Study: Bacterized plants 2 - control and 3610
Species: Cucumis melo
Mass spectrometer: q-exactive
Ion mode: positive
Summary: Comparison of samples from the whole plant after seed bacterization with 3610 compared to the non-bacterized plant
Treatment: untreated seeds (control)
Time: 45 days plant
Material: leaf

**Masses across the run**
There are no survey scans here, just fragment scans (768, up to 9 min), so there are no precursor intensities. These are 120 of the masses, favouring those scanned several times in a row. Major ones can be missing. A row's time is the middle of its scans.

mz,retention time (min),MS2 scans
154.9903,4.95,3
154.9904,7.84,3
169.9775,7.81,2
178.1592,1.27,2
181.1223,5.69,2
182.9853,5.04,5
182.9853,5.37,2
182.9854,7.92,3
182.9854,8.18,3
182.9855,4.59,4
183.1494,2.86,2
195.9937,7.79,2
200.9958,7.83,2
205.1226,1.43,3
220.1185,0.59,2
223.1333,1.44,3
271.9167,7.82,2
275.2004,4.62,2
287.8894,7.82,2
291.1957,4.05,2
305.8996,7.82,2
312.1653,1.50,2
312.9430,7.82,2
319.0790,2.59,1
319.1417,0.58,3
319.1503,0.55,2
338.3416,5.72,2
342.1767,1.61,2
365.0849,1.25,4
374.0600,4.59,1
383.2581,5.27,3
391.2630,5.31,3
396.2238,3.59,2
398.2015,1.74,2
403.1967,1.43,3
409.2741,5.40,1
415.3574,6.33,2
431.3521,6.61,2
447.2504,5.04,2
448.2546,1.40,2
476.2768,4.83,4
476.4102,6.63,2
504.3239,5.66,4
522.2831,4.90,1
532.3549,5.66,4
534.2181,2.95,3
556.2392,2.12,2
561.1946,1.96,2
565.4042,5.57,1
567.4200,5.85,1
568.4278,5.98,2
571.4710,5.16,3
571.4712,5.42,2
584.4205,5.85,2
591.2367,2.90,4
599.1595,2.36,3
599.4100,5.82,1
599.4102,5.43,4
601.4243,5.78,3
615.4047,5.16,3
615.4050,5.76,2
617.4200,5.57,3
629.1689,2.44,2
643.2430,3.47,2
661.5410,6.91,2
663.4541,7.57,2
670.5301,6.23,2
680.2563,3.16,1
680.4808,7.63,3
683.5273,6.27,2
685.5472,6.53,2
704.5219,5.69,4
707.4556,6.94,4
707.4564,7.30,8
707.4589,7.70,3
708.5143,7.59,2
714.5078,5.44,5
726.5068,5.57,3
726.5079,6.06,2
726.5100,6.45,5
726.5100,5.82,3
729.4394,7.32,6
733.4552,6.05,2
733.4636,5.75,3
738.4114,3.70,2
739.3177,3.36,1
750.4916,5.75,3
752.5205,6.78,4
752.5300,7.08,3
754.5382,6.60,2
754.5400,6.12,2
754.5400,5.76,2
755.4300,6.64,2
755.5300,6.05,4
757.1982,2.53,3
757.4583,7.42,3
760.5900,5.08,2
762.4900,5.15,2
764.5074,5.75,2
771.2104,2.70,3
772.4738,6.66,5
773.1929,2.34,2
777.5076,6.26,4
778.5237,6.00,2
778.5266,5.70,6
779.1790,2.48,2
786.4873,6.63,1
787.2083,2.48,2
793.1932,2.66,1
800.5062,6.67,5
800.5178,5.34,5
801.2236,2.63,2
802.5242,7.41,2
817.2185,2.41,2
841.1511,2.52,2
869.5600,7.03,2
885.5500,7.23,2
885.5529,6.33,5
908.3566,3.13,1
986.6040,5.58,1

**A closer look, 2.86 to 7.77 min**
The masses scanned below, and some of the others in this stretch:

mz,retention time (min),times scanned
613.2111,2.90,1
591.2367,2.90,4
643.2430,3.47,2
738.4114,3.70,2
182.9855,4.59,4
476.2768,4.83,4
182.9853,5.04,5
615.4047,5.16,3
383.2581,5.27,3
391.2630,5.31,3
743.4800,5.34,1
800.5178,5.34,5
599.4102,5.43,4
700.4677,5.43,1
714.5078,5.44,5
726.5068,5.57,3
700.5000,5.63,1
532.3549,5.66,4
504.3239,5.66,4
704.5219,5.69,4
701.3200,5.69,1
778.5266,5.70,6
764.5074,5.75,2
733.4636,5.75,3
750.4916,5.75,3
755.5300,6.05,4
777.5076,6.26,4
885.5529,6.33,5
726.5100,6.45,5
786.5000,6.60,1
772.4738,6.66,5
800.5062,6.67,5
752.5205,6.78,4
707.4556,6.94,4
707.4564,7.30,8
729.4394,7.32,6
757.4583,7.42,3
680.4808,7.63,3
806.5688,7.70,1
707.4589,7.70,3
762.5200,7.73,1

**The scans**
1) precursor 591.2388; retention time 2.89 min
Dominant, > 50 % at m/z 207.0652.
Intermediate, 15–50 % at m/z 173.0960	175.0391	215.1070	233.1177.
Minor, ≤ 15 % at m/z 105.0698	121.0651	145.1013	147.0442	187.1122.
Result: Tentative formulas, best first: C37H35O7+, score 0.59; C25H39N2O14+, score 0.21. If right, neutral C37H34O7, [M+H]+. Assuming C37H35O7+: assigned product ions: 233.1177 C14H17O3+, 215.1070 C14H15O2+, 207.0652 C11H11O4+, 187.1122 C13H15O+, 175.0391 C10H7O3+, 173.0960 C12H13O+, 147.0442 C9H7O2+, 145.1013 C11H13+, 121.0651 C8H9O+, 105.0698 C8H9+.

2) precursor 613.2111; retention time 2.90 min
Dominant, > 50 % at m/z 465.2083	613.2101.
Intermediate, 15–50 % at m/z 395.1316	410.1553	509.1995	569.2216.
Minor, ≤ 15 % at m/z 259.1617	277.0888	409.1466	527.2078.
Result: Tentative formulas, best first: C32H37O10S+, score 0.25. Mass differences fit CO2 to 569.2216.

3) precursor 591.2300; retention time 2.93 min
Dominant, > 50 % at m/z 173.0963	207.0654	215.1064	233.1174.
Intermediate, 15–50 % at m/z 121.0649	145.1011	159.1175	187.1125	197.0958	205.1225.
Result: Tentative formulas, best first: C26H39O15+, score 0.68. If right, neutral C26H38O15, [M+H]+. Assuming C26H39O15+: fragment formulas: 233.1174 C14H17O3+, 215.1064 C14H15O2+, 207.0654 C11H11O4+, 205.1225 C13H17O2+, 197.0958 C14H13O+, 187.1125 C13H15O+, 173.0963 C12H13O+, 159.1175 C12H15+, 145.1011 C11H13+, 121.0649 C8H9O+.

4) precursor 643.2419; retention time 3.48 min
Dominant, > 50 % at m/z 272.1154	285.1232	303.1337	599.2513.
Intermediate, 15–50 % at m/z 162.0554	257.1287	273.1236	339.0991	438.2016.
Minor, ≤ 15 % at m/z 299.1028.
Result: Tentative formulas, best first: C37H36N2NaO7+, score 0.24. Mass differences fit CO2 to 599.2513.

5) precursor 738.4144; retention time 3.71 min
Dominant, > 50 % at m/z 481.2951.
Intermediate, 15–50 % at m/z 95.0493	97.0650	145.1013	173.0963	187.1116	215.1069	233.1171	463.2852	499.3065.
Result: By mass alone: 145.1013 C11H13+, 97.0650 C6H9O+, 95.0493 C6H7O+.

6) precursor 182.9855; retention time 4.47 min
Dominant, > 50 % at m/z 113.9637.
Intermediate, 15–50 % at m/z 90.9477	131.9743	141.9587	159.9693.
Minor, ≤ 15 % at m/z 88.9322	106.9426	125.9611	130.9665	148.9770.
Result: Reads as inorganic or metal-containing ion.

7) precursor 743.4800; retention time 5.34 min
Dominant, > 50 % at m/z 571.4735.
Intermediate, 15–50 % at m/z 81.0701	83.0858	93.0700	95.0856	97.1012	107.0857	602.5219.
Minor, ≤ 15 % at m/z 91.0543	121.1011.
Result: By mass alone: 121.1011 C9H13+, 107.0857 C8H11+, 97.1012 C7H13+, 95.0856 C7H11+, 93.0700 C7H9+, 91.0543 C7H7+, 83.0858 C6H11+, 81.0701 C6H9+.

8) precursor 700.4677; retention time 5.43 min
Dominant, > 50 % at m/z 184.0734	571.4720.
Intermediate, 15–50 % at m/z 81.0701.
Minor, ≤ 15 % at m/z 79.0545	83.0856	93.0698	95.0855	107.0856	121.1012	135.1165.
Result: By mass alone: 135.1165 C10H15+, 121.1012 C9H13+, 107.0856 C8H11+, 95.0855 C7H11+, 93.0698 C7H9+, 83.0856 C6H11+, 81.0701 C6H9+, 79.0545 C6H7+.

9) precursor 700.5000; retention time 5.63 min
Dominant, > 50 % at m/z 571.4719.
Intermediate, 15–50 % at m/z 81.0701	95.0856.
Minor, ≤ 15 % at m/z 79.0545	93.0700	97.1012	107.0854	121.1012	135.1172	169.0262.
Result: Tentative formulas, best first: C38H70NO10+, score 0.81. Assuming C38H70NO10+: assigned product ions: 571.4719 C37H63O4+, 135.1172 C10H15+, 121.1012 C9H13+, 107.0854 C8H11+, 97.1012 C7H13+, 95.0856 C7H11+, 93.0700 C7H9+, 81.0701 C6H9+, 79.0545 C6H7+.

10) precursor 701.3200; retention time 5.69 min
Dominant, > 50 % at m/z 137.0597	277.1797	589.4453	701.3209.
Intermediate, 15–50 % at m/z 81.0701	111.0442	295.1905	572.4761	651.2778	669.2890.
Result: C38H45N4O9+; most likely C38H44N4O9 as [M+H]+. No structure assigned. Likely class: Tetrapyrroles and derivatives. A better scan would help confirm this.
Ranked candidates for C38H44N4O9 [M+H]+:
COC(=O)CCc1c(C)c2cc3nc(cc4nc(cc5[nH]c(cc1[nH]2)c(CCC(=O)OC)c5C)C(C)(CC(=O)OC)C4=O)C(C)(CC(=O)OC)C3 0.11
COC(=O)CCC1=C(CC(=O)OC)c2cc3[nH]c(cc4nc(cc5[nH]c(cc1n2)c(CCC(=O)OC)c5CC(=O)OC)C(C)(C)C4O)c(C)c3C 0.06
not listed 0.83
Annotated peaks:
701.3209: C38H45N4O9+ (precursor)
295.1905: C17H27O4+
277.1797: C17H25O3+
137.0597: C8H9O2+
111.0442: C6H7O2+
81.0701: C6H9+

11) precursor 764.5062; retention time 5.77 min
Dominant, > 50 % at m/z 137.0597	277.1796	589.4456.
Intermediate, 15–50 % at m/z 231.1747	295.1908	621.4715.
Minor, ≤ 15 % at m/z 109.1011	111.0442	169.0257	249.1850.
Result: By mass alone: 111.0442 C6H7O2+, 109.1011 C8H13+.

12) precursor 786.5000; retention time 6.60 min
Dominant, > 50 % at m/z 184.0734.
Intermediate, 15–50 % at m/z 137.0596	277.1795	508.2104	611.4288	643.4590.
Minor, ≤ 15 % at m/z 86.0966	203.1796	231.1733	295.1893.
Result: By mass alone: 86.0966 C5H12N+.

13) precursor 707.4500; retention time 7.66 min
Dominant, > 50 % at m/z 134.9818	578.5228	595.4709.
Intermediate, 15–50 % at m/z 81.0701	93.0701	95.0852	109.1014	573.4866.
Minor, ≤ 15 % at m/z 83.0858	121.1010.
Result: By mass alone: 121.1010 C9H13+, 109.1014 C8H13+, 95.0852 C7H11+, 93.0701 C7H9+, 83.0858 C6H11+, 81.0701 C6H9+.

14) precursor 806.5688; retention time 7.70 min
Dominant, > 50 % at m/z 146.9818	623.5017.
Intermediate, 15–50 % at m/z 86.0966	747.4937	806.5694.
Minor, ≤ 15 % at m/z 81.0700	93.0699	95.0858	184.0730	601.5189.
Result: C44H82NNaO8P+; most likely C44H82NO8P as [M+Na]+. No structure assigned. Likely class: Glycerophospholipids.
Annotated peaks:
806.5694: C44H82NNaO8P+ (precursor)
747.4937: C41H73NaO8P+ (loss of C3H9N)
146.9818: C2H5NaO4P+
95.0858: C7H11+
93.0699: C7H9+
86.0966: C5H12N+
81.0700: C6H9+

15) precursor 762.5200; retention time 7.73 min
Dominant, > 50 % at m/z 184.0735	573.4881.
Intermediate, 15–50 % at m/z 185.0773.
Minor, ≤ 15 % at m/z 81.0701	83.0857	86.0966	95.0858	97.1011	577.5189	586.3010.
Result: By mass alone: 97.1011 C7H13+, 95.0858 C7H11+, 83.0857 C6H11+, 81.0701 C6H9+.

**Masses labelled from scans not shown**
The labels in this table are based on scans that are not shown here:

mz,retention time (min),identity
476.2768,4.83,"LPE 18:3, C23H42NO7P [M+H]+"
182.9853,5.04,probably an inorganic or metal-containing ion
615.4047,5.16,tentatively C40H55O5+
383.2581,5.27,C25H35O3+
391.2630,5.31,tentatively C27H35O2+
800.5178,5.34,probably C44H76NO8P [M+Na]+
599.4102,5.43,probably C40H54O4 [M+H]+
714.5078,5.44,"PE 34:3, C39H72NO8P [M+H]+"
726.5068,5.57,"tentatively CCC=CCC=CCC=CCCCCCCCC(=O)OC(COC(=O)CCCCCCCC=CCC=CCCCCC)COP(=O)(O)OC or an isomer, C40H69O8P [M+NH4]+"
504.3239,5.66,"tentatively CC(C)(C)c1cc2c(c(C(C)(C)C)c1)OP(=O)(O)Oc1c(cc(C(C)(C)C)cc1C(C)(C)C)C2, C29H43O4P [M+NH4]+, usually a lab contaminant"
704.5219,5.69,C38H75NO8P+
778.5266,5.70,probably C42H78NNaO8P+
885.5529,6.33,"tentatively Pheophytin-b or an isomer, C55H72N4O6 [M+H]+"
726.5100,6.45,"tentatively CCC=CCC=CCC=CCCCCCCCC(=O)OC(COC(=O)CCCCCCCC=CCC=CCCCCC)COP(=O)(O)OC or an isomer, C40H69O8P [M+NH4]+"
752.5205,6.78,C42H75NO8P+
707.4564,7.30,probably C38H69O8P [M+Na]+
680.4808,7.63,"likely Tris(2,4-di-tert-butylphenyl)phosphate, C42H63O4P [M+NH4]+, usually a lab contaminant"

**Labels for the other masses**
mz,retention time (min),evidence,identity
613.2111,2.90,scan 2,unknown
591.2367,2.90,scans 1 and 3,unknown
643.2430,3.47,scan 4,unknown
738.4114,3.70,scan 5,unknown
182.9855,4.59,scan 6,probably an inorganic or metal-containing ion
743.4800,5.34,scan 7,unknown
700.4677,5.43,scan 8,unknown
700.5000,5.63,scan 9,unknown
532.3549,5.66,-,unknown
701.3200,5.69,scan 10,probably C38H44N4O9 [M+H]+
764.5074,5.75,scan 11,unknown
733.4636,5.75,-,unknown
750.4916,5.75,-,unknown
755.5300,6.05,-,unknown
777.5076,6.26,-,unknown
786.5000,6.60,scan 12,unknown
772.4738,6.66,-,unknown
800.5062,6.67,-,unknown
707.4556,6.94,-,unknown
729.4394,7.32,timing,probably [M+2Na-H]+ of the molecule that gives 707.4564 (C38H69O8P)
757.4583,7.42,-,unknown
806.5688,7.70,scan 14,probably C44H82NO8P [M+Na]+
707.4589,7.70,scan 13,unknown
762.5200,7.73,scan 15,unknown

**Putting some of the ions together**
- At 7.30 min, 2 masses probably come from one molecule, C38H69O8P: 707.4564 [M+Na]+ and 729.4394 [M+2Na-H]+.